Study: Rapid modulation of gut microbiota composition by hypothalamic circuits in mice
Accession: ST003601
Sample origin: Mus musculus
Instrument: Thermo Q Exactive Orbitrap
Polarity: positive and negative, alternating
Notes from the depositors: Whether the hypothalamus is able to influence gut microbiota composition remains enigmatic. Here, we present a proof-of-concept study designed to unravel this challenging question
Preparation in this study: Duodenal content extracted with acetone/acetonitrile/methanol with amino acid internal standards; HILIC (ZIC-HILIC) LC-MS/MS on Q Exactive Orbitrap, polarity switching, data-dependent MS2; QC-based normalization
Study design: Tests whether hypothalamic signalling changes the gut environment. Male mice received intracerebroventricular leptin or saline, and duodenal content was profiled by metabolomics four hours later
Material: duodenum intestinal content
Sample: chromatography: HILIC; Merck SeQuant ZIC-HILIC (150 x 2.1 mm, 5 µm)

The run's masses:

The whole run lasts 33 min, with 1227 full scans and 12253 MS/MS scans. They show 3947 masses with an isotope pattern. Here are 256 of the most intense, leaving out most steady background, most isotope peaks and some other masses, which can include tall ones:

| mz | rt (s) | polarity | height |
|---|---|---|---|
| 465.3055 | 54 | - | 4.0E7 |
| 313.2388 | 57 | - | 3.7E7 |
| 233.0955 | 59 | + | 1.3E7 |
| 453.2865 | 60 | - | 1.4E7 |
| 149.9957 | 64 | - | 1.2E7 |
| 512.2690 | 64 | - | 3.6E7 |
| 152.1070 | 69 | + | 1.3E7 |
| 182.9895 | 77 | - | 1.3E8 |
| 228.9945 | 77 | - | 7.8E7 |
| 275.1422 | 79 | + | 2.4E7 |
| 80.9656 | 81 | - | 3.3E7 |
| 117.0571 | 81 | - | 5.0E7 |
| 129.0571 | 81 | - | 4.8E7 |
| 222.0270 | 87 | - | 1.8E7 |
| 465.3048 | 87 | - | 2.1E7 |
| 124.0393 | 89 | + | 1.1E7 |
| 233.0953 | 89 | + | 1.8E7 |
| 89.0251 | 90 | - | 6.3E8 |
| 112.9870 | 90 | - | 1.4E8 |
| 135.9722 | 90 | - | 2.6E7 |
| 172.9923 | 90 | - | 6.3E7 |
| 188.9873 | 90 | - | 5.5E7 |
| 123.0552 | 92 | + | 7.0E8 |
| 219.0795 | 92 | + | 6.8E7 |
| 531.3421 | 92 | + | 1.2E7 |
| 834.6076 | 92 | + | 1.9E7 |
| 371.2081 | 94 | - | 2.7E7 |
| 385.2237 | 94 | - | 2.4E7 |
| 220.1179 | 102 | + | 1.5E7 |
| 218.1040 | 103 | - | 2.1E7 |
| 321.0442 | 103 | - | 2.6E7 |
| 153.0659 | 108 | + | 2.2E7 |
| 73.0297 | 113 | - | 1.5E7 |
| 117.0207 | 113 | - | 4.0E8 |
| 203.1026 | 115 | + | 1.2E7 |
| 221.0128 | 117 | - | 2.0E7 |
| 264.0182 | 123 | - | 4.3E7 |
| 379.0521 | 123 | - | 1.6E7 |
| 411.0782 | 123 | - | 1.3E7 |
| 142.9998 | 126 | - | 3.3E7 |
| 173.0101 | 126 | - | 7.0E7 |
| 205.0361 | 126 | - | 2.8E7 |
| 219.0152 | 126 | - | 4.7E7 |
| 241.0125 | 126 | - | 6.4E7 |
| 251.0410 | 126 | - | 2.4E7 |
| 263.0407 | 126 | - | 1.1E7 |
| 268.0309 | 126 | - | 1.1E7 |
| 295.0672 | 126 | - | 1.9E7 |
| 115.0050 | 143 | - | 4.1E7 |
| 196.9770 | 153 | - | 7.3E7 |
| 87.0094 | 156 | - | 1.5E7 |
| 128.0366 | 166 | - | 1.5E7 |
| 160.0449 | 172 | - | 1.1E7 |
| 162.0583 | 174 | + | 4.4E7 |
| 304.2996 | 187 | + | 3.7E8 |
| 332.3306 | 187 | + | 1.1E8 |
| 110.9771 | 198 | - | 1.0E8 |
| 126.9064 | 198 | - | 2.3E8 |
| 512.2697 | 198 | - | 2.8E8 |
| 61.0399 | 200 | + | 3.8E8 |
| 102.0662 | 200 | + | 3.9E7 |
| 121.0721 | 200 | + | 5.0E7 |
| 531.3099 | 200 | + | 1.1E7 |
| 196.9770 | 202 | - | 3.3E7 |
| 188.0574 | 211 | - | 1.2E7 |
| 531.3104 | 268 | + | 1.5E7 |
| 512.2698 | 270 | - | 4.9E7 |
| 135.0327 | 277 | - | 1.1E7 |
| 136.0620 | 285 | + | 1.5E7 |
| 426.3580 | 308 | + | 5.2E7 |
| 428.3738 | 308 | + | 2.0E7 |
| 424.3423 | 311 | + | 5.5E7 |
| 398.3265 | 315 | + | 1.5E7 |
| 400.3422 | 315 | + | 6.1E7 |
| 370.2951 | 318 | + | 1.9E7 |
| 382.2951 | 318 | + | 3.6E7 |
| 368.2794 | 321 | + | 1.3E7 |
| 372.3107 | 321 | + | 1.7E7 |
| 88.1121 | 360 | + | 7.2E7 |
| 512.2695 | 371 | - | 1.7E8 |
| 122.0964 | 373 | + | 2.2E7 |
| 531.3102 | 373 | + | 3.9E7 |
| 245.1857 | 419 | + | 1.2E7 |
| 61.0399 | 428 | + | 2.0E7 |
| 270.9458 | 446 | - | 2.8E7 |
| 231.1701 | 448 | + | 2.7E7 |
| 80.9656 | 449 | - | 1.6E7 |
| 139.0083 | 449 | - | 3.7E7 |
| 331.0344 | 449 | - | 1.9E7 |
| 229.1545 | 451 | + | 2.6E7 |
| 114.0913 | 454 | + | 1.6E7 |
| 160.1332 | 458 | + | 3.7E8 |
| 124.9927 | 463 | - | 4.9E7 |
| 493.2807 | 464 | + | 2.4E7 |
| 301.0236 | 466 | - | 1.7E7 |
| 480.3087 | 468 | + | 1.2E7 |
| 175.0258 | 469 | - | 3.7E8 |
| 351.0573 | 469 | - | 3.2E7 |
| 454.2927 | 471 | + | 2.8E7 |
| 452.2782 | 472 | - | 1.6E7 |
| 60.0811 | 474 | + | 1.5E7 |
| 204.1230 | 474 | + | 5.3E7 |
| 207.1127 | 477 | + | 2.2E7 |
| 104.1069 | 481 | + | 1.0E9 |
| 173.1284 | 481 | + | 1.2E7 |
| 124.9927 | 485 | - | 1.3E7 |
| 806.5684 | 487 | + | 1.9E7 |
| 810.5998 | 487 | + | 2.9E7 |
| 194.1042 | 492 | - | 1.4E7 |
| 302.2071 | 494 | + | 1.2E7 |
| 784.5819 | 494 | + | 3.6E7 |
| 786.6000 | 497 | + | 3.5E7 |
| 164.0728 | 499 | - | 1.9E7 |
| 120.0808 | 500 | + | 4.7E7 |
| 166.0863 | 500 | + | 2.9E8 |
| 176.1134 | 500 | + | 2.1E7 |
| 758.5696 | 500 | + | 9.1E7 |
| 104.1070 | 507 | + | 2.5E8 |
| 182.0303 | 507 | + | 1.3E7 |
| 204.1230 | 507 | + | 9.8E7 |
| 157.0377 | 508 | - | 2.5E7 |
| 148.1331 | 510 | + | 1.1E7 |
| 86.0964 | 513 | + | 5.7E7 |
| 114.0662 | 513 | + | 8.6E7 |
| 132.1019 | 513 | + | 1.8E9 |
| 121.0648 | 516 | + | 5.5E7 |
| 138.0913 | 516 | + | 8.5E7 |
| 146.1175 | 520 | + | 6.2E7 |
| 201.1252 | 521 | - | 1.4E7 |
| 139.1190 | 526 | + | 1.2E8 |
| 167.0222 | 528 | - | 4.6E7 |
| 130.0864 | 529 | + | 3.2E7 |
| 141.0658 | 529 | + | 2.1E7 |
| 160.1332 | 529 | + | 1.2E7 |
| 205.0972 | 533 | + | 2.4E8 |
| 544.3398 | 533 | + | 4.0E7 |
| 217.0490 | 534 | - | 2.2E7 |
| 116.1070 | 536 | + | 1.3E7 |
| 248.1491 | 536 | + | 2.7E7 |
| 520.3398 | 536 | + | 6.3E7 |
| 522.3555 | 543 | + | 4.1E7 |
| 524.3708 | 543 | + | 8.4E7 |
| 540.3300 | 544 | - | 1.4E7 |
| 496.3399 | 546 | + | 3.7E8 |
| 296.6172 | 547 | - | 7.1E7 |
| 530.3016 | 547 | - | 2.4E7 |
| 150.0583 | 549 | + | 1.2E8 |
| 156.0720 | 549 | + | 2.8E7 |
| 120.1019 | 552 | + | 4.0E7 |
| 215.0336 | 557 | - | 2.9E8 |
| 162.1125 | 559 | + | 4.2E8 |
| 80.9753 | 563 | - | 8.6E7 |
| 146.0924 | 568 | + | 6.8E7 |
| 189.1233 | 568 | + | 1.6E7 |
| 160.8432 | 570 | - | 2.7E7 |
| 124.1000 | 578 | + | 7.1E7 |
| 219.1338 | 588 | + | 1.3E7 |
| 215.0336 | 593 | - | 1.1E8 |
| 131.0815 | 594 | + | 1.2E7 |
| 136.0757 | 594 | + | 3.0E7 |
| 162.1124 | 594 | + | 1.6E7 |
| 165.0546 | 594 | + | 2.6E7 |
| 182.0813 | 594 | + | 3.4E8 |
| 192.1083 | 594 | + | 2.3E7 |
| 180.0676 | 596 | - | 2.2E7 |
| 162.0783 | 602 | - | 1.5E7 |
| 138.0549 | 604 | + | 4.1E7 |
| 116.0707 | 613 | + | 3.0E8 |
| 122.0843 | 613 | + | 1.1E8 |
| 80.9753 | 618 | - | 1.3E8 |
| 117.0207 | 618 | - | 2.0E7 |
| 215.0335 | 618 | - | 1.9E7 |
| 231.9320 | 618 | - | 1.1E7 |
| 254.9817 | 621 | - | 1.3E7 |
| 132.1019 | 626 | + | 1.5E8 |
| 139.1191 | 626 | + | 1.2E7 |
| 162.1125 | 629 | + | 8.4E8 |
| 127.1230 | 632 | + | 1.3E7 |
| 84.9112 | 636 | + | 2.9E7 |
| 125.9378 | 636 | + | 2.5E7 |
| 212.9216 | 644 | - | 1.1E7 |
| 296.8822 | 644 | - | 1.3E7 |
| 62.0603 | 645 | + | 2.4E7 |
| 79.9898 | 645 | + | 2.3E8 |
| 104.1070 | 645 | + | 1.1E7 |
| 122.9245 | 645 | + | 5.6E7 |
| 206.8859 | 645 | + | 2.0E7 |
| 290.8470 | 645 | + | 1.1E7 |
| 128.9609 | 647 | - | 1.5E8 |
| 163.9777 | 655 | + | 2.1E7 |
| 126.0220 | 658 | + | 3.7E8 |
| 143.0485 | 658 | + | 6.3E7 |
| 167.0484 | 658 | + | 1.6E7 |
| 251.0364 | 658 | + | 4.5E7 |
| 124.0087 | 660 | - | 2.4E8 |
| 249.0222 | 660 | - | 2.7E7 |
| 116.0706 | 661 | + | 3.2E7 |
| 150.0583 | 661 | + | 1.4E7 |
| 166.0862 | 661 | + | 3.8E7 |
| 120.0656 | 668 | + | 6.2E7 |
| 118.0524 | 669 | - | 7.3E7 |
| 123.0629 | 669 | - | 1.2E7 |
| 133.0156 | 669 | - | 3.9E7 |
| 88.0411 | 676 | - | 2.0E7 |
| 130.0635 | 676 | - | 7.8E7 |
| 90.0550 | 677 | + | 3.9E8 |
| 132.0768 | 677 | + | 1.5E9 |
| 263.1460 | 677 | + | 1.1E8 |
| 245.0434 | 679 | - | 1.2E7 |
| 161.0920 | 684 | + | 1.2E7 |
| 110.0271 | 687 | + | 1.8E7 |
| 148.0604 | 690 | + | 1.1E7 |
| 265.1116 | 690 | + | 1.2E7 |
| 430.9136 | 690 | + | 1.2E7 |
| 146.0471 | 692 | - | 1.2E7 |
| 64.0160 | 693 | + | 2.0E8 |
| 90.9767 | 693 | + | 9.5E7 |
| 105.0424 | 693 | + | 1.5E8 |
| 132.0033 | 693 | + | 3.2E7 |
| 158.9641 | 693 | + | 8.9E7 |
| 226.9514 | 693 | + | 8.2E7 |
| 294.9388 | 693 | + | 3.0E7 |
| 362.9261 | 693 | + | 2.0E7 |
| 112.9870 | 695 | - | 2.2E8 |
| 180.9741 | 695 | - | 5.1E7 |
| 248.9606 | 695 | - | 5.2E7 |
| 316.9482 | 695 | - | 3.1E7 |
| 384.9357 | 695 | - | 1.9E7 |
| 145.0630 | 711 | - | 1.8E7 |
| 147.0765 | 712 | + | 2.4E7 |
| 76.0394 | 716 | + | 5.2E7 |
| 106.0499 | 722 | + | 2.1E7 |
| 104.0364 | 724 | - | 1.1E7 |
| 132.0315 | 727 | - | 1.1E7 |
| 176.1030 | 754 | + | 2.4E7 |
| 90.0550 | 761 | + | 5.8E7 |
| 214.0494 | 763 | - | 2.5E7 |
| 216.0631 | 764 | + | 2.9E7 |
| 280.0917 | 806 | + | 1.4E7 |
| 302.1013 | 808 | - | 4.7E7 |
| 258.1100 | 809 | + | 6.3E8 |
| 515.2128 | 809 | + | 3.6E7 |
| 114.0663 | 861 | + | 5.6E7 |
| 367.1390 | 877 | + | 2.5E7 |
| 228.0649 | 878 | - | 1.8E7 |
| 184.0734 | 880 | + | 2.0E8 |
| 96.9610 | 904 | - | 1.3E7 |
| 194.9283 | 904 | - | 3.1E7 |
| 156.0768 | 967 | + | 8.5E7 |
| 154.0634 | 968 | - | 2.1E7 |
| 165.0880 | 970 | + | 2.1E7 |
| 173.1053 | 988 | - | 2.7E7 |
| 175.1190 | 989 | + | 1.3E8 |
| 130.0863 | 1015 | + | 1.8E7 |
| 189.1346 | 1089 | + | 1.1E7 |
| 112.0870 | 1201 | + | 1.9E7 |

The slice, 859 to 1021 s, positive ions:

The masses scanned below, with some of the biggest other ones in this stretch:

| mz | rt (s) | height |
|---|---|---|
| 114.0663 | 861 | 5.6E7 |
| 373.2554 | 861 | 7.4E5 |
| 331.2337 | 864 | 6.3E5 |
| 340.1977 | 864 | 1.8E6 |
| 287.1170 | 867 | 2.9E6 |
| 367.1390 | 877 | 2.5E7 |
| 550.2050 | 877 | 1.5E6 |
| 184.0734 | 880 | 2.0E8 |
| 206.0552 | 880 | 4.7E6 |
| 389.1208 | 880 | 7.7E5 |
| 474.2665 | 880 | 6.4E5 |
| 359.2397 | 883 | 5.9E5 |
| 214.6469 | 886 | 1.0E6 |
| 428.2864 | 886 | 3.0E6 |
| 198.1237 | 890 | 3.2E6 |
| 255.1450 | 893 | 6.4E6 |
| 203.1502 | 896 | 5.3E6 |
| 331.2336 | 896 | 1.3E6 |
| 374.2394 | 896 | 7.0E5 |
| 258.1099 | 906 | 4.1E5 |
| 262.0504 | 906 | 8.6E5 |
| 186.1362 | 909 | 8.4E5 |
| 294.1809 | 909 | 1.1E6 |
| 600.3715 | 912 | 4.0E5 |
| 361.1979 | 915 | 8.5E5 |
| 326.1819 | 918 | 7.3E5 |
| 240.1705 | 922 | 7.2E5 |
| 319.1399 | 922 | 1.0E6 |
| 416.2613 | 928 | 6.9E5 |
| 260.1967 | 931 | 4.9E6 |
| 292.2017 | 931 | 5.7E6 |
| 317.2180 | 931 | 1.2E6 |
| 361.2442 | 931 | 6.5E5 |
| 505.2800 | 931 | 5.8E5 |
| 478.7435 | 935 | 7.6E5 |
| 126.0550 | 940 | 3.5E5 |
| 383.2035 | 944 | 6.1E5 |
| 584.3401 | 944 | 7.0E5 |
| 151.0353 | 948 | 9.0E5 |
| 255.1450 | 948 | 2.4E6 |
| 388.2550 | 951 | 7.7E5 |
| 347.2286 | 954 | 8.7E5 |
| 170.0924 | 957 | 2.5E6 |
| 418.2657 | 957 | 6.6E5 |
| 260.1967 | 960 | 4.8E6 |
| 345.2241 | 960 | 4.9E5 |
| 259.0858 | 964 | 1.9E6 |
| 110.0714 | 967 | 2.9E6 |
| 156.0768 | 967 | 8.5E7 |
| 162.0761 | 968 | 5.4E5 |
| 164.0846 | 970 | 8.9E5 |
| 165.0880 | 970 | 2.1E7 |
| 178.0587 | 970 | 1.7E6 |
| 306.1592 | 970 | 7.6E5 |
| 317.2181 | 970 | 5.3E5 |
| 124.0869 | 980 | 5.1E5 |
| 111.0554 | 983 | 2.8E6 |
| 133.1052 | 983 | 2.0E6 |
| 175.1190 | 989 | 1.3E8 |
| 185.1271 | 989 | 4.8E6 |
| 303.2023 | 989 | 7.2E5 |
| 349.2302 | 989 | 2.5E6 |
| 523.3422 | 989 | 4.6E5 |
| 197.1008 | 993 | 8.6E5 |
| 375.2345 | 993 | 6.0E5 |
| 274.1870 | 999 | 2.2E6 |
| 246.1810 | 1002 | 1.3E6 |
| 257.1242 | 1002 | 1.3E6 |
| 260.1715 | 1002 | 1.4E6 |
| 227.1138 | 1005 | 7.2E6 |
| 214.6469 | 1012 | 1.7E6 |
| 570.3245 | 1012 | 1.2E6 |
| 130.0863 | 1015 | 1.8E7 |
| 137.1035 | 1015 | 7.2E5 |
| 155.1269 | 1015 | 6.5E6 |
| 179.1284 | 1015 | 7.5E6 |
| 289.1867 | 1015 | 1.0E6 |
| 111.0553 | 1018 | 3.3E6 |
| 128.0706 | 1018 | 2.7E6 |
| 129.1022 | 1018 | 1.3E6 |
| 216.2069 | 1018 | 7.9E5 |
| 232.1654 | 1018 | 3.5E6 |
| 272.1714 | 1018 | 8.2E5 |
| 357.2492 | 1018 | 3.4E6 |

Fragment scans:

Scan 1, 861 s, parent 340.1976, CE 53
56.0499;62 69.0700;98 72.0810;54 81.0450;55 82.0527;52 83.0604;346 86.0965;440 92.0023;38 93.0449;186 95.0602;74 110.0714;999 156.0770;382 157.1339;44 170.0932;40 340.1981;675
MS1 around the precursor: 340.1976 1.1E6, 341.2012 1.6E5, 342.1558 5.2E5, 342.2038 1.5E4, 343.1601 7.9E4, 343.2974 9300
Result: Likely formula C15H25N5O4 ([M+H]+, ion C15H26N5O4+). Estimated probability 0.98. Likely class: Polypeptides.
Peak assignments: 56.0499 C3H6N+ | 69.0700 C5H9+ | 72.0810 C4H10N+ | 81.0450 C4H5N2+ | 83.0604 C4H7N2+ | 86.0965 C5H12N+ | 93.0449 C5H5N2+ | 95.0602 C5H7N2+ | 110.0714 C5H8N3+ | 156.0770 C6H10N3O2+ | 157.1339 C8H17N2O+ | 340.1981 precursor
Possible structures for C15H25N5O4 [M+H]+ (probability): CCC(C)C(NC(=O)C(C)N)C(=O)NC(Cc1cnc[nH]1)C(=O)O 0.46 | CC(C)CC(NC(=O)C(C)N)C(=O)NC(Cc1cnc[nH]1)C(=O)O 0.05 | other 0.49

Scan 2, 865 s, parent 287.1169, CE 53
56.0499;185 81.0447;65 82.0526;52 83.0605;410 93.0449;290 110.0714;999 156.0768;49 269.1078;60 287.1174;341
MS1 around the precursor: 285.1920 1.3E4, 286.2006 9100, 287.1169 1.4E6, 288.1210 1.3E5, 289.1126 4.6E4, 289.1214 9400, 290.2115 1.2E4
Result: Likely formula C11H18N4O3S ([M+H]+, ion C11H19N4O3S+). Estimated probability 0.97. Likely class: Carboxylic acids and derivatives.
Peak assignments: 56.0499 C3H6N+ | 81.0447 C4H5N2+ | 83.0605 C4H7N2+ | 93.0449 C5H5N2+ | 110.0714 C5H8N3+ | 156.0768 C6H10N3O2+ | 269.1078 C11H17N4O2S+ loss of H2O | 287.1174 precursor

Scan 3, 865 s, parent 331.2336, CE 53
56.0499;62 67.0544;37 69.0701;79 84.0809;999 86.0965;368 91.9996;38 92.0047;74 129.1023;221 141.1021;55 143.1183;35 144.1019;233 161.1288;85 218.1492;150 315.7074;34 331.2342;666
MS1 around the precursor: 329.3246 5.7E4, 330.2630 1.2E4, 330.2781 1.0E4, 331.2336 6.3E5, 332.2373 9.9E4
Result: Likely formula C15H30N4O4 ([M+H]+, ion C15H31N4O4+). Estimated probability 0.99. Likely class: Polypeptides.
Peak assignments: 56.0499 C3H6N+ | 69.0701 C5H9+ | 84.0809 C5H10N+ | 86.0965 C5H12N+ | 129.1023 C6H13N2O+ | 141.1021 C7H13N2O+ | 144.1019 C7H14NO2+ | 161.1288 C7H17N2O2+ | 218.1492 C9H20N3O3+ | 331.2342 precursor

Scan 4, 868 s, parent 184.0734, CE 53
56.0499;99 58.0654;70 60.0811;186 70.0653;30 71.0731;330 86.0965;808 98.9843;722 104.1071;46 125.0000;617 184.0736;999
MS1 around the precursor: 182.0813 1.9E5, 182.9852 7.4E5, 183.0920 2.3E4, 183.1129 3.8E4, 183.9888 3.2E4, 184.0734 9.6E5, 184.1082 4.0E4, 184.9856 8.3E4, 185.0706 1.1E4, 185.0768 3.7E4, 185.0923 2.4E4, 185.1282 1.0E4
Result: Composition C5H15NO4P+; not identified further. Estimated probability 1.00.
Peak assignments: 56.0499 C3H6N+ | 58.0654 C3H8N+ | 60.0811 C3H10N+ | 86.0965 C5H12N+ loss of H3PO4 | 98.9843 H4O4P+ loss of C5H11N | 104.1071 C5H14NO+ loss of HPO3 | 125.0000 C2H6O4P+ loss of C3H9N | 184.0736 precursor

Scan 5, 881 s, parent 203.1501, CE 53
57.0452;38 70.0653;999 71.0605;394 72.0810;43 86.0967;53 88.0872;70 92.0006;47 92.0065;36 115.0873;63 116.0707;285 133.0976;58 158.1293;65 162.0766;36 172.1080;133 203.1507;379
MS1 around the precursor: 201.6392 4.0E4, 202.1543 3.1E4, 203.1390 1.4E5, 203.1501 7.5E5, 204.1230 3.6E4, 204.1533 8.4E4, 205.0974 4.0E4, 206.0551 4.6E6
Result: [M+H]+, C8H18N4O2, CN=C(NC)NCCCC(N)C(=O)O, Symmetric dimethylarginine [level 2]. Class: Organic acids and derivatives > Carboxylic acids and derivatives.
Peak assignments: 57.0452 C2H5N2+ | 70.0653 C4H8N+ | 71.0605 C3H7N2+ | 72.0810 C4H10N+ | 88.0872 C3H10N3+ | 115.0873 C5H11N2O+ loss of C3H8N2O | 116.0707 C5H10NO2+ (piece *CCCC(N)C(=O)O) | 133.0976 C5H13N2O2+ (piece *NCCCC(N)C(=O)O) | 158.1293 C7H16N3O+ loss of CH3NO | 172.1080 C7H14N3O2+ loss of CH5N | 203.1507 precursor

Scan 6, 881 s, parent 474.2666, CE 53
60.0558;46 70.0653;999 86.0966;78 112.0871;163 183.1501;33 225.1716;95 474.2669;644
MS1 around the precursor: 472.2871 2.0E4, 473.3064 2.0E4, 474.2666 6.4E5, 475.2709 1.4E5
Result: Composition C19H36N7O7+; not identified further. Estimated probability 0.97.
Peak assignments: 70.0653 C4H8N+ | 86.0966 C5H12N+ | 112.0871 C5H10N3+ | 225.1716 C11H21N4O+ | 474.2669 precursor

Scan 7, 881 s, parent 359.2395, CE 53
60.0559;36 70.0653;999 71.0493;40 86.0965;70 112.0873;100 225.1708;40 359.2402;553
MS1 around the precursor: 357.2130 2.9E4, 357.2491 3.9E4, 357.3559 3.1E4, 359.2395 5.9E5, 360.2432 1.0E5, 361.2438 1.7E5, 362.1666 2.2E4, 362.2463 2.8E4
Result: Likely formula C15H30N6O4 ([M+H]+, ion C15H31N6O4+). Estimated probability 0.98.
Peak assignments: 70.0653 C4H8N+ | 71.0493 C4H7O+ | 86.0965 C5H12N+ | 112.0873 C5H10N3+ | 225.1708 C11H21N4O+ | 359.2402 precursor
Possible structures for C15H30N6O4 [M+H]+ (probability): Arg-Ile-Ala, CCC(C)C(NC(=O)C(N)CCCN=C(N)N)C(=O)NC(C)C(=O)O 0.07 | Arg-Leu-Ala, CC(C)CC(NC(=O)C(N)CCCN=C(N)N)C(=O)NC(C)C(=O)O 0.04 | other 0.89

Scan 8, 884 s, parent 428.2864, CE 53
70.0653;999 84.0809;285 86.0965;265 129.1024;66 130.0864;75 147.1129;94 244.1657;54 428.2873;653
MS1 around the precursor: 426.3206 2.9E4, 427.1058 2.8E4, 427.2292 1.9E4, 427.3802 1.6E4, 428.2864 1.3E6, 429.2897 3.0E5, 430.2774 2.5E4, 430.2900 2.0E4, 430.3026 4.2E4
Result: Likely formula C20H37N5O5 ([M+H]+, ion C20H38N5O5+). Estimated probability 0.95. Likely class: Polypeptides.
Peak assignments: 70.0653 C4H8N+ | 84.0809 C5H10N+ | 86.0965 C5H12N+ | 129.1024 C6H13N2O+ | 130.0864 C6H12NO2+ | 147.1129 C6H15N2O2+ | 244.1657 C11H22N3O3+ | 428.2873 precursor

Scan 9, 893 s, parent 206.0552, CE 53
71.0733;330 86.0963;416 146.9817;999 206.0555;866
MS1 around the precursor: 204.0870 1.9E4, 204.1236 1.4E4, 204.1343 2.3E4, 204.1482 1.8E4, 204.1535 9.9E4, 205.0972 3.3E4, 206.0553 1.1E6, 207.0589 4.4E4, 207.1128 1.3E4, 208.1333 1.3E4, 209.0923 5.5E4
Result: This mass peaks at the same time as that of scan 4, and together they fit one molecule, C5H14NO4P, as [M+H]+ there and [M+Na]+ here. Likely Phosphocholine, C[N+](C)(C)CCOP(=O)([O-])O (C5H14NO4P, [M+Na]+). Estimated probability 0.89. Likely class: Organic phosphoric acids and derivatives.
Peak assignments: 86.0963 C5H12N+ | 146.9817 C2H5NaO4P+ loss of C3H9N | 206.0555 precursor
Possible structures for C5H14NO4P [M+Na]+ (probability): Phosphocholine, C[N+](C)(C)CCOP(=O)([O-])O 0.89 | other 0.11

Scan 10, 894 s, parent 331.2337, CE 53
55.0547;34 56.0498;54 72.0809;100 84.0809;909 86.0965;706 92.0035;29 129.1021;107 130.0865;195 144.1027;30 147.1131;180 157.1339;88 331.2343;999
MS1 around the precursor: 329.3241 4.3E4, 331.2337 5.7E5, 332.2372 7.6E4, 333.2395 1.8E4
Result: Likely formula C15H30N4O4 ([M+H]+, ion C15H31N4O4+). Estimated probability 0.99. Likely class: Polypeptides.
Peak assignments: 56.0498 C3H6N+ | 72.0809 C4H10N+ | 84.0809 C5H10N+ | 86.0965 C5H12N+ | 129.1021 C6H13N2O+ | 130.0865 C6H12NO2+ | 147.1131 C6H15N2O2+ | 157.1339 C8H17N2O+ | 331.2343 precursor

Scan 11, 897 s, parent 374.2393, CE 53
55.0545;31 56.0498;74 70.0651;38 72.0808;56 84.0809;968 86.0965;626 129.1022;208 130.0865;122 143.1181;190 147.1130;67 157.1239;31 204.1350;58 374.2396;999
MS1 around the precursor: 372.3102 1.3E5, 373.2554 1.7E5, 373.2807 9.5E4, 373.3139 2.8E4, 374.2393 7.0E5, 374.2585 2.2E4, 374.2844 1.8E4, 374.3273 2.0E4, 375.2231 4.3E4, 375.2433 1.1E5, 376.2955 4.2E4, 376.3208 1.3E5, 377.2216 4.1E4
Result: Likely formula C16H31N5O5 ([M+H]+, ion C16H32N5O5+). Estimated probability 0.98. Likely class: Polypeptides.
Peak assignments: 56.0498 C3H6N+ | 72.0808 C4H10N+ | 84.0809 C5H10N+ | 86.0965 C5H12N+ | 129.1022 C6H13N2O+ | 130.0865 C6H12NO2+ | 143.1181 C7H15N2O+ | 147.1130 C6H15N2O2+ | 204.1350 C8H18N3O3+ | 374.2396 precursor
Possible structures for C16H31N5O5 [M+H]+ (probability): CC(C)CC(NC(=O)CN)C(=O)NCC(=O)NC(CCCCN)C(=O)O (in silico) 0.19 | other 0.81

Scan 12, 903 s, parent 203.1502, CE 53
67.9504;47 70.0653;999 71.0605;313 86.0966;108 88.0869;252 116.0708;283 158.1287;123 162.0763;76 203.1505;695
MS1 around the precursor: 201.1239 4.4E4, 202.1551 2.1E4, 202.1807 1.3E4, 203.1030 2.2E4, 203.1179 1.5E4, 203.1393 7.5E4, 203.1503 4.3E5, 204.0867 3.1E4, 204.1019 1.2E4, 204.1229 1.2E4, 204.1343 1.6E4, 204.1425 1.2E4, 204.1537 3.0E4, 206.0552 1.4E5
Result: Likely formula C8H18N4O2 ([M+H]+, ion C8H19N4O2+). Estimated probability 0.97. Likely class: Carboxylic acids and derivatives.
Peak assignments: 70.0653 C4H8N+ | 71.0605 C3H7N2+ | 86.0966 C5H12N+ | 88.0869 C3H10N3+ | 116.0708 C5H10NO2+ loss of C3H9N3 | 158.1287 C7H16N3O+ loss of CH3NO | 203.1505 precursor

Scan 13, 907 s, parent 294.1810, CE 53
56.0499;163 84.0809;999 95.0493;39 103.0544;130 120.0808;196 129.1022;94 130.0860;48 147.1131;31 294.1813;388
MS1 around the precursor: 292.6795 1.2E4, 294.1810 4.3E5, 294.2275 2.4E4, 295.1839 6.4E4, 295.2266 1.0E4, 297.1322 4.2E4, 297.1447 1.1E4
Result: Composition C15H24N3O3+; not identified further. Estimated probability 1.00. Likely class: Carboxylic acids and derivatives.
Peak assignments: 56.0499 C3H6N+ | 84.0809 C5H10N+ | 103.0544 C8H7+ | 120.0808 C8H10N+ | 129.1022 C6H13N2O+ | 130.0860 C6H12NO2+ | 294.1813 precursor

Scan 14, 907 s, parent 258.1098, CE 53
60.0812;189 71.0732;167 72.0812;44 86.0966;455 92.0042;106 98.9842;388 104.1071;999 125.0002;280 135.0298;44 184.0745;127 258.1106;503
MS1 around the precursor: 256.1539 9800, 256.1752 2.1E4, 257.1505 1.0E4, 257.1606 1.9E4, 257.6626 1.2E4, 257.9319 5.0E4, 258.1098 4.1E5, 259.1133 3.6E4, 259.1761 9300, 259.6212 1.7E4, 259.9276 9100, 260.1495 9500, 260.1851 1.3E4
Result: [M+H]+, C8H20NO6P, C[N+](C)(C)CCOP(=O)([O-])OCC(O)CO, Glycero-3-phosphocholine [level 2] No standard was run, so an isomer is possible. Class: Glycerophospholipids.
Peak assignments: 60.0812 C3H10N+ | 86.0966 C5H12N+ | 98.9842 H4O4P+ | 104.1071 C5H14NO+ | 125.0002 C2H6O4P+ | 184.0745 C5H15NO4P+ loss of C3H6O2 | 258.1106 precursor

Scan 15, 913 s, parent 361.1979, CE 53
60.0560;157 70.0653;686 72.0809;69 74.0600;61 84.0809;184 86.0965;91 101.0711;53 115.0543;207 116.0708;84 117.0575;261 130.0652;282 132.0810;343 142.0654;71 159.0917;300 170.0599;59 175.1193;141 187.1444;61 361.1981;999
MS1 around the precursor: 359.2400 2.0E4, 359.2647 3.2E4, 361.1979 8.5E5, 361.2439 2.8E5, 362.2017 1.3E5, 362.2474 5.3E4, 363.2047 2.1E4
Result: Likely formula C17H24N6O3 ([M+H]+, ion C17H25N6O3+). Estimated probability 0.94. Likely class: Carboxylic acids and derivatives.
Peak assignments: 70.0653 C4H8N+ | 72.0809 C4H10N+ | 74.0600 C3H8NO+ | 84.0809 C5H10N+ | 86.0965 C5H12N+ | 101.0711 C4H9N2O+ | 115.0543 C9H7+ | 116.0708 C5H10NO2+ | 117.0575 C8H7N+• | 130.0652 C9H8N+ | 132.0810 C9H10N+ | 142.0654 C10H8N+ | 159.0917 C10H11N2+ | 170.0599 C11H8NO+ | 175.1193 C6H15N4O2+ | 187.1444 C9H19N2O2+ | 361.1981 precursor
Possible structures for C17H24N6O3 [M+H]+ (probability): tryptophylarginine, NC(N)=NCCCC(NC(=O)C(N)Cc1c[nH]c2ccccc12)C(=O)O 0.48 | N=C(N)NCCCC(N)C(=O)NC(Cc1c[nH]c2ccccc12)C(=O)O 0.06 | other 0.46

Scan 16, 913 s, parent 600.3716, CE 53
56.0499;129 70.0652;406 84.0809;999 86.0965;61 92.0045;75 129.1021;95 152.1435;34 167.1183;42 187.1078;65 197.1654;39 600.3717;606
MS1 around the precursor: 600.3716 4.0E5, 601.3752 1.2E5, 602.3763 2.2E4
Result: Composition C27H50N7O8+; not identified further. Estimated probability 0.92. Likely class: Carboxylic acids and derivatives.
Peak assignments: 56.0499 C3H6N+ | 70.0652 C4H8N+ | 84.0809 C5H10N+ | 86.0965 C5H12N+ | 129.1021 C6H13N2O+ | 167.1183 C9H15N2O+ | 187.1078 C8H15N2O3+ | 600.3717 precursor

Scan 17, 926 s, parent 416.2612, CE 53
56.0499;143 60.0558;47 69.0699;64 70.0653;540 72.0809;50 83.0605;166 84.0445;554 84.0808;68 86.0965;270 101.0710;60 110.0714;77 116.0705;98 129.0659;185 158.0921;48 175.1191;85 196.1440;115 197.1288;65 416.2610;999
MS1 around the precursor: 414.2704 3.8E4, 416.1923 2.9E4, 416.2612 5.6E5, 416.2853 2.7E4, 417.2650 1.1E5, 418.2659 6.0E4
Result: Composition C17H34N7O5+; not identified further. Estimated probability 0.98. Likely class: Polypeptides.
Peak assignments: 56.0499 C3H6N+ | 69.0699 C5H9+ | 70.0653 C4H8N+ | 72.0809 C4H10N+ | 83.0605 C4H7N2+ | 84.0445 C4H6NO+ | 84.0808 C5H10N+ | 86.0965 C5H12N+ | 101.0710 C4H9N2O+ | 110.0714 C5H8N3+ | 116.0705 C5H10NO2+ | 129.0659 C5H9N2O2+ | 158.0921 C6H12N3O2+ | 175.1191 C6H15N4O2+ | 196.1440 C10H18N3O+ | 197.1288 C10H17N2O2+ | 416.2610 precursor

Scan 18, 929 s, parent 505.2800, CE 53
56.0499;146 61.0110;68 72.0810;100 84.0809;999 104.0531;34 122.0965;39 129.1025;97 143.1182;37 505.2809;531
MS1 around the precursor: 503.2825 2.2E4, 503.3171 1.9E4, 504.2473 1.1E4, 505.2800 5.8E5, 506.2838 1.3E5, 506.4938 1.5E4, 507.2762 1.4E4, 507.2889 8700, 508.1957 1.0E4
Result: Low-mass fragments fit 129.1025 C6H13N2O+, 84.0809 C5H10N+, 72.0810 C4H10N+, 56.0499 C3H6N+. Candidate ion formulas, none certain: C21H41N6O6S+, score 0.09.

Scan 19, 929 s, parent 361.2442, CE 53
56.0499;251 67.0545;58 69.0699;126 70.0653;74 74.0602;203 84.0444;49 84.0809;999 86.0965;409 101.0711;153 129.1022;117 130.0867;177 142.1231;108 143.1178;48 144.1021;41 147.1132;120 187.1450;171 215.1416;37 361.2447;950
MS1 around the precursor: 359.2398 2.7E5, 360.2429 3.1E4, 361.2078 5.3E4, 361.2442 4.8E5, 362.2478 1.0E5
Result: Likely formula C16H32N4O5 ([M+H]+, ion C16H33N4O5+). Estimated probability 0.96. Likely class: Polypeptides.
Peak assignments: 56.0499 C3H6N+ | 67.0545 C5H7+ | 69.0699 C5H9+ | 70.0653 C4H8N+ | 74.0602 C3H8NO+ | 84.0444 C4H6NO+ | 84.0809 C5H10N+ | 86.0965 C5H12N+ | 101.0711 C4H9N2O+ | 129.1022 C6H13N2O+ | 130.0867 C6H12NO2+ | 142.1231 C8H16NO+ | 143.1178 C7H15N2O+ | 144.1021 C7H14NO2+ | 147.1132 C6H15N2O2+ | 187.1450 C9H19N2O2+ | 361.2447 precursor
Possible structures for C16H32N4O5 [M+H]+ (probability): isoleucylthreonyllysine, CCC(C)C(N)C(=O)NC(C(=O)NC(CCCCN)C(=O)O)C(C)O 0.47 | leucylthreonyllysine, CC(C)CC(N)C(=O)NC(C(=O)NC(CCCCN)C(=O)O)C(C)O 0.05 | other 0.48

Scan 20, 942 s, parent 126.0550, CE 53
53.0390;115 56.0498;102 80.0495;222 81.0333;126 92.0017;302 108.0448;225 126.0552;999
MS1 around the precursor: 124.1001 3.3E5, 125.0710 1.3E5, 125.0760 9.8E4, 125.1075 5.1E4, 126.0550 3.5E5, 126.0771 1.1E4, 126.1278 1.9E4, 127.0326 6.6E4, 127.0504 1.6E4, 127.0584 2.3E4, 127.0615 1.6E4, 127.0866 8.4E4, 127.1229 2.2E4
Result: Likely formula C6H7NO2 ([M+H]+, ion C6H8NO2+). Estimated probability 0.95.
Peak assignments: 53.0390 C4H5+ loss of C2H3NO2 | 56.0498 C3H6N+ loss of C3H2O2 | 80.0495 C5H6N+ loss of CH2O2 | 81.0333 C5H5O+ loss of CH3NO | 108.0448 C6H6NO+ loss of H2O | 126.0552 precursor
Possible structures for C6H7NO2 [M+H]+ (probability): 4-Aminocatechol, Nc1ccc(O)c(O)c1 0.06 | 3-aminobenzene-1,2-diol, Nc1cccc(O)c1O 0.04 | other 0.90

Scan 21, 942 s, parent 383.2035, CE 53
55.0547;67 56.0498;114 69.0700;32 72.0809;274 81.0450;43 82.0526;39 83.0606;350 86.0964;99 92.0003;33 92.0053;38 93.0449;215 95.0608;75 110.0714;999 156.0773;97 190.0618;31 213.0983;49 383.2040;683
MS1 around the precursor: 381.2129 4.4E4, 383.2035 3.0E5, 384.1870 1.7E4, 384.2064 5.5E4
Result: Likely formula C16H26N6O5 ([M+H]+, ion C16H27N6O5+). Estimated probability 0.96. Likely class: Polypeptides.
Peak assignments: 55.0547 C4H7+ | 56.0498 C3H6N+ | 72.0809 C4H10N+ | 81.0450 C4H5N2+ | 83.0606 C4H7N2+ | 86.0964 C5H12N+ | 93.0449 C5H5N2+ | 95.0608 C5H7N2+ | 110.0714 C5H8N3+ | 156.0773 C6H10N3O2+ | 213.0983 C8H13N4O3+ | 383.2040 precursor

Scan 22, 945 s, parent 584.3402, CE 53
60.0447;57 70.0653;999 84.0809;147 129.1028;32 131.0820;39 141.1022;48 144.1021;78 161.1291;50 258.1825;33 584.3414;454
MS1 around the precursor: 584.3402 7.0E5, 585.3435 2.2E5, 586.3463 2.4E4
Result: Low-mass fragments fit 161.1291 C7H17N2O2+, 144.1021 C7H14NO2+, 84.0809 C5H10N+, 70.0653 C4H8N+, 60.0447 C2H6NO+.

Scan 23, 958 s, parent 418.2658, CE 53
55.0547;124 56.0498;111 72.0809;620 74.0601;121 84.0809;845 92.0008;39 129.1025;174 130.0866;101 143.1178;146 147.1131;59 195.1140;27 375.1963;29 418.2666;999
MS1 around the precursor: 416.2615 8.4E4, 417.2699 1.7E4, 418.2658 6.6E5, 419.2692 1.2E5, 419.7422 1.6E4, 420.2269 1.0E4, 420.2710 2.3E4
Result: Likely formula C18H35N5O6 ([M+H]+, ion C18H36N5O6+). Estimated probability 0.91. Likely class: Polypeptides.
Peak assignments: 55.0547 C4H7+ | 56.0498 C3H6N+ | 72.0809 C4H10N+ | 74.0601 C3H8NO+ | 84.0809 C5H10N+ | 129.1025 C6H13N2O+ | 130.0866 C6H12NO2+ | 143.1178 C7H15N2O+ | 147.1131 C6H15N2O2+ | 418.2666 precursor
Possible structures for C18H35N5O6 [M+H]+ (probability): CC(NC(=O)C(N)C(C)C)C(=O)NC(C(=O)NC(CCCCN)C(=O)O)C(C)O (in silico) 0.07 | CC(N)C(=O)NC(C(=O)NC(C(=O)NC(CCCCN)C(=O)O)C(C)O)C(C)C (in silico) 0.03 | other 0.90

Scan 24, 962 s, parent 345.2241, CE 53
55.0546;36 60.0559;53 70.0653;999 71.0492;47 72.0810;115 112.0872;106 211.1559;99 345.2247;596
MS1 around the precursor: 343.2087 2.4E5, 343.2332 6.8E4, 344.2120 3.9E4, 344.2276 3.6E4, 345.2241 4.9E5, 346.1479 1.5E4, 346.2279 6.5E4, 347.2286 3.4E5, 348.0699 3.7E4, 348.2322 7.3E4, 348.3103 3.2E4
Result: Likely formula C14H28N6O4 ([M+H]+, ion C14H29N6O4+). Estimated probability 0.96.
Peak assignments: 70.0653 C4H8N+ | 71.0492 C4H7O+ | 72.0810 C4H10N+ | 112.0872 C5H10N3+ | 211.1559 C10H19N4O+ | 345.2247 precursor
Possible structures for C14H28N6O4 [M+H]+ (probability): Arg-Val-Ala, CC(NC(=O)C(NC(=O)C(N)CCCN=C(N)N)C(C)C)C(=O)O 0.49 | other 0.51

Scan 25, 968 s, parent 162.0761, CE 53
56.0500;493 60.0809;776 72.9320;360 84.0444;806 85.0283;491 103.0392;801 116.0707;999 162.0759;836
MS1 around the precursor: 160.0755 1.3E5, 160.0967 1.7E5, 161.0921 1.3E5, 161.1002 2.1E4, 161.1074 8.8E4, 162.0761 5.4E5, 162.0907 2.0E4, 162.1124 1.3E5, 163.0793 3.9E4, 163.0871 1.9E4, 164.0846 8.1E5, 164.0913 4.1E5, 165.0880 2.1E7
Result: Tentatively Glutamic acid gamma methyl ester, COC(=O)CCC(N)C(=O)O or a related isomer (C6H11NO4, [M+H]+). Estimated probability 0.58. Likely class: Carboxylic acids and derivatives.
Peak assignments: 56.0500 C3H6N+ | 60.0809 C3H10N+ | 84.0444 C4H6NO+ loss of C2H6O3 | 85.0283 C4H5O2+ loss of C2H7NO2 | 103.0392 C4H7O3+ loss of C2H5NO | 116.0707 C5H10NO2+ loss of CH2O2 | 162.0759 precursor
Possible structures for C6H11NO4 [M+H]+ (probability): Glutamic acid gamma methyl ester, COC(=O)CCC(N)C(=O)O 0.33 | methyl glutamate, COC(=O)C(N)CCC(=O)O 0.03 | other 0.64

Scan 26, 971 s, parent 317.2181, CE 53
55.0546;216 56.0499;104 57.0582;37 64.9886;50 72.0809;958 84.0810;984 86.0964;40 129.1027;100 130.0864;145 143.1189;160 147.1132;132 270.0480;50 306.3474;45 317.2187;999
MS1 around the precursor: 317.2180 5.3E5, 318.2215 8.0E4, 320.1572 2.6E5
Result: Likely formula C14H28N4O4 ([M+H]+, ion C14H29N4O4+). Estimated probability 0.98. Likely class: Polypeptides.
Peak assignments: 55.0546 C4H7+ | 56.0499 C3H6N+ | 72.0809 C4H10N+ | 84.0810 C5H10N+ | 86.0964 C5H12N+ | 129.1027 C6H13N2O+ | 130.0864 C6H12NO2+ | 143.1189 C7H15N2O+ | 147.1132 C6H15N2O2+ | 317.2187 precursor

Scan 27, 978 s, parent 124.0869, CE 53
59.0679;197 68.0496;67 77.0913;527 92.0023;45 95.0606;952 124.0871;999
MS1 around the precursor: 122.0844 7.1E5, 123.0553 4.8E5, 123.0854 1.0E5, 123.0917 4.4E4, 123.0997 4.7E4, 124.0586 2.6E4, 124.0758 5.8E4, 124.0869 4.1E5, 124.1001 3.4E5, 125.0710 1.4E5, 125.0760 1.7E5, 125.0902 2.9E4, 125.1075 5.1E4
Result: Composition C6H10N3+; not identified further. Estimated probability 1.00.
Peak assignments: 68.0496 C4H6N+ loss of C2H4N2 | 95.0606 C5H7N2+ loss of CH3N | 124.0871 precursor

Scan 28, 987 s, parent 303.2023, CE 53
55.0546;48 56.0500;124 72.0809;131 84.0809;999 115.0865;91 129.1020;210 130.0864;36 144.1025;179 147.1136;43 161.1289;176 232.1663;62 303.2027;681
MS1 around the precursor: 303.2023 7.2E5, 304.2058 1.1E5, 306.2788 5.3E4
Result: Likely formula C13H26N4O4 ([M+H]+, ion C13H27N4O4+). Estimated probability 0.95.
Peak assignments: 55.0546 C4H7+ | 56.0500 C3H6N+ | 72.0809 C4H10N+ | 84.0809 C5H10N+ | 115.0865 C5H11N2O+ | 129.1020 C6H13N2O+ | 144.1025 C7H14NO2+ | 147.1136 C6H15N2O2+ | 161.1289 C7H17N2O2+ | 232.1663 C10H22N3O3+ loss of C3H5NO | 303.2027 precursor
Possible structures for C13H26N4O4 [M+H]+ (probability): Lys-Val-Gly, CC(C)C(NC(=O)C(N)CCCCN)C(=O)NCC(=O)O 0.10 | glycylvalyllysine, CC(C)C(NC(=O)CN)C(=O)NC(CCCCN)C(=O)O 0.09 | other 0.81

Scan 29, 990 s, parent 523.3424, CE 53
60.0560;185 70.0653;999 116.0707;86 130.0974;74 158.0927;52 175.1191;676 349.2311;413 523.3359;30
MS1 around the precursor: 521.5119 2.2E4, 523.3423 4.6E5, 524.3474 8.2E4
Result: Low-mass fragments fit 158.0927 C6H12N3O2+, 130.0974 C5H12N3O+, 116.0707 C5H10NO2+, 70.0653 C4H8N+.

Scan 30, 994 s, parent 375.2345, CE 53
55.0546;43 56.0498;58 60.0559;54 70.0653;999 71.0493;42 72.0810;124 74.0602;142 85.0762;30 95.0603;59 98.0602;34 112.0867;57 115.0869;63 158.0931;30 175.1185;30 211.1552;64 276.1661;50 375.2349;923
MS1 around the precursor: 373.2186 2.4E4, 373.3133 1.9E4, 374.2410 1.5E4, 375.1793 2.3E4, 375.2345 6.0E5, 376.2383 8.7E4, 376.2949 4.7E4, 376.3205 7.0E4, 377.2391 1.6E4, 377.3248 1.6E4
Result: Likely formula C15H30N6O5 ([M+H]+, ion C15H31N6O5+). Estimated probability 0.93.
Peak assignments: 55.0546 C4H7+ | 56.0498 C3H6N+ | 70.0653 C4H8N+ | 71.0493 C4H7O+ | 72.0810 C4H10N+ | 74.0602 C3H8NO+ | 95.0603 C5H7N2+ | 112.0867 C5H10N3+ | 115.0869 C5H11N2O+ | 211.1552 C10H19N4O+ | 276.1661 C10H22N5O4+ loss of C5H9NO | 375.2349 precursor

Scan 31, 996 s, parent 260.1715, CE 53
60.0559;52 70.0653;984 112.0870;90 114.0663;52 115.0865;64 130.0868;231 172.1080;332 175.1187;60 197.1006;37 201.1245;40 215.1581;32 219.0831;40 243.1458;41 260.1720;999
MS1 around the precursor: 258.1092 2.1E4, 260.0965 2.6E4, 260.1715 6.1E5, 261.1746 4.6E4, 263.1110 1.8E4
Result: Likely formula C10H21N5O3 ([M+H]+, ion C10H22N5O3+). Estimated probability 0.93. Likely class: Carboxylic acids and derivatives.
Peak assignments: 70.0653 C4H8N+ | 112.0870 C5H10N3+ | 114.0663 C4H8N3O+ | 115.0865 C5H11N2O+ | 130.0868 C6H12NO2+ | 172.1080 C7H14N3O2+ loss of C3H8N2O | 175.1187 C6H15N4O2+ loss of C4H7NO | 201.1245 C9H17N2O3+ loss of CH5N3 | 243.1458 C10H19N4O3+ loss of NH3 | 260.1720 precursor

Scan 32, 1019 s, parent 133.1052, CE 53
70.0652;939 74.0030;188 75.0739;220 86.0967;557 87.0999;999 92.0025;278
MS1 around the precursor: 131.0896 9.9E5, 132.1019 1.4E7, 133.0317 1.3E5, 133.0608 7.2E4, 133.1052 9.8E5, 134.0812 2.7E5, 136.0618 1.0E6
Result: Composition C6H14NO2+; not identified further. What was isolated is the M+1 isotope of that ion.

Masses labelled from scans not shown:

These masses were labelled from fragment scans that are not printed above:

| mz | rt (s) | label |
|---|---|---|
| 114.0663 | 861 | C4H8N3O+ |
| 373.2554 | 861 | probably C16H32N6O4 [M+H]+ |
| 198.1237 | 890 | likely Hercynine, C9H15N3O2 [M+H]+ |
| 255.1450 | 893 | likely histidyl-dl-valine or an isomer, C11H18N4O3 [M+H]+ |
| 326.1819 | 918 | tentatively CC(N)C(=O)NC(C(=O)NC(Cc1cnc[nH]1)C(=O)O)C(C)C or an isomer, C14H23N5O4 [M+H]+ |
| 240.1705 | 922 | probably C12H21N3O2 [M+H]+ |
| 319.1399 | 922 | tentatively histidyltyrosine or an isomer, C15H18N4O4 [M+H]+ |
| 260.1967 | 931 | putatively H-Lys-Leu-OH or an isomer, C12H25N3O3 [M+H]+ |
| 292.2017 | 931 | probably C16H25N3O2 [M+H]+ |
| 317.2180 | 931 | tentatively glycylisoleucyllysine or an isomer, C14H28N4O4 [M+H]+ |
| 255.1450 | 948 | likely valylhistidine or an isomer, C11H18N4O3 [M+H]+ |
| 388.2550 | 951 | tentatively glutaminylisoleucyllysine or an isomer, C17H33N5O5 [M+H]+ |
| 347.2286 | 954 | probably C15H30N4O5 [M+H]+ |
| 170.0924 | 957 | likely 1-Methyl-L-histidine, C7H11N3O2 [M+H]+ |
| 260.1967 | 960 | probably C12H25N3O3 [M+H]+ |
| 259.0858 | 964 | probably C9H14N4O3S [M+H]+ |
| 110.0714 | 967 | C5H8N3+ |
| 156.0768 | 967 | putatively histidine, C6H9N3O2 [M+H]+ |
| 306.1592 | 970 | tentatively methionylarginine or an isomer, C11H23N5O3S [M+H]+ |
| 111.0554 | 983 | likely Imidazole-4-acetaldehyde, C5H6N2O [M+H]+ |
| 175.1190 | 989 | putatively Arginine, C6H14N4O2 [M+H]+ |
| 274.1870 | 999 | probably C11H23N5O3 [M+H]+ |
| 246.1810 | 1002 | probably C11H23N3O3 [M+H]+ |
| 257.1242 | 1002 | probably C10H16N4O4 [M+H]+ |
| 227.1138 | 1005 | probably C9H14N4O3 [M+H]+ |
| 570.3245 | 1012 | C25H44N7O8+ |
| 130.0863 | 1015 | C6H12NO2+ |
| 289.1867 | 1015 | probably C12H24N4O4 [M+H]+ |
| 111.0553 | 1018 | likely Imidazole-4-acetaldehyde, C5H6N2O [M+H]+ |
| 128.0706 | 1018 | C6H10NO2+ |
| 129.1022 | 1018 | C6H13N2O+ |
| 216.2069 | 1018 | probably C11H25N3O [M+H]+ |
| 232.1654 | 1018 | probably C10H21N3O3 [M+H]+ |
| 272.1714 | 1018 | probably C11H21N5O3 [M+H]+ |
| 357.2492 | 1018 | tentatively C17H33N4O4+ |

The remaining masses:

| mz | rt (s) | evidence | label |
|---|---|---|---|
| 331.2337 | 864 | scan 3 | probably C15H30N4O4 [M+H]+ |
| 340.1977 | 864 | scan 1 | probably C15H25N5O4 [M+H]+ |
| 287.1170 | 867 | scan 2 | probably C11H18N4O3S [M+H]+ |
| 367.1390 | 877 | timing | probably [2M+H]+ of the molecule that gives 206.0552 (likely Phosphocholine) |
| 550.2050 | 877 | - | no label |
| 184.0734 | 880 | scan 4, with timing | probably [M+H]+ of the molecule that gives 206.0552 (likely Phosphocholine) |
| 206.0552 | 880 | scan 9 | likely Phosphocholine, C5H14NO4P [M+Na]+ |
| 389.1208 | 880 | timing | probably [2M+Na]+ of the molecule that gives 206.0552 (likely Phosphocholine) |
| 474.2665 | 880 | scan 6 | C19H36N7O7+ |
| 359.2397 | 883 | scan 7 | probably C15H30N6O4 [M+H]+ |
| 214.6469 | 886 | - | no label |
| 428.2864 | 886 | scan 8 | probably C20H37N5O5 [M+H]+ |
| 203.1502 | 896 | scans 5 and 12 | putatively Symmetric dimethylarginine, C8H18N4O2 [M+H]+ |
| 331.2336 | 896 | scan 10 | probably C15H30N4O4 [M+H]+ |
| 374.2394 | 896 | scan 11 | probably C16H31N5O5 [M+H]+ |
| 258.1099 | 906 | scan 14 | putatively Glycero-3-phosphocholine, C8H20NO6P [M+H]+ |
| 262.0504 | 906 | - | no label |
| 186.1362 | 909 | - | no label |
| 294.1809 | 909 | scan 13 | C15H24N3O3+ |
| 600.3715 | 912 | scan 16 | C27H50N7O8+ |
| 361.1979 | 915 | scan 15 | probably C17H24N6O3 [M+H]+ |
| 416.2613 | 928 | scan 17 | C17H34N7O5+ |
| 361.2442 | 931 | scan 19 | probably C16H32N4O5 [M+H]+ |
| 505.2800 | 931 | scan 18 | no label |
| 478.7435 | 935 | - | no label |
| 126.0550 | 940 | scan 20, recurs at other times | probably C6H7NO2 [M+H]+ (perhaps background, or a peak's tail) |
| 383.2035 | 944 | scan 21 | probably C16H26N6O5 [M+H]+ |
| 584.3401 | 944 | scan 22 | no label |
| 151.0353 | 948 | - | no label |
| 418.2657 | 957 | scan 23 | probably C18H35N5O6 [M+H]+ |
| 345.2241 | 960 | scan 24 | probably C14H28N6O4 [M+H]+ |
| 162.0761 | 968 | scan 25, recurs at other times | tentatively Glutamic acid gamma methyl ester or an isomer, C6H11NO4 [M+H]+ (perhaps background, or a peak's tail) |
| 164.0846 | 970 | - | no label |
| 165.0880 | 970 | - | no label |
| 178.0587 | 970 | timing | probably [M+Na]+ of the molecule that gives 156.0768 (putatively histidine) |
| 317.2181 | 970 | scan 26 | probably C14H28N4O4 [M+H]+ |
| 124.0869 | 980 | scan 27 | C6H10N3+ |
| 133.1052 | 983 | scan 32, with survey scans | probably an isotope peak of 132.1019 |
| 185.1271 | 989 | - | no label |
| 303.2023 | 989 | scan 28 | probably C13H26N4O4 [M+H]+ |
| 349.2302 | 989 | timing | probably [2M+H]+ of the molecule that gives 175.1190 (putatively Arginine) |
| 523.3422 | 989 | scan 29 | no label |
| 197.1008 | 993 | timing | probably [M+Na]+ of the molecule that gives 175.1190 (putatively Arginine) |
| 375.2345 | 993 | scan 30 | probably C15H30N6O5 [M+H]+ |
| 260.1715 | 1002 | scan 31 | probably C10H21N5O3 [M+H]+ |
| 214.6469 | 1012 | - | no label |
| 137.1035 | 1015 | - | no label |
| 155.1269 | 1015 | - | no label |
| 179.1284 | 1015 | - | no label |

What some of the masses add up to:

- At 880 s, 4 masses probably come from one molecule, likely Phosphocholine (C5H14NO4P): 206.0552 [M+Na]+, 184.0734 [M+H]+, 367.1390 [2M+H]+ and 389.1208 [2M+Na]+.
- At 967 s, 2 masses probably come from one molecule, putatively histidine (C6H9N3O2): 156.0768 [M+H]+ and 178.0587 [M+Na]+.
- At 989 s, 3 masses probably come from one molecule, putatively Arginine (C6H14N4O2): 175.1190 [M+H]+, 197.1008 [M+Na]+ and 349.2302 [2M+H]+.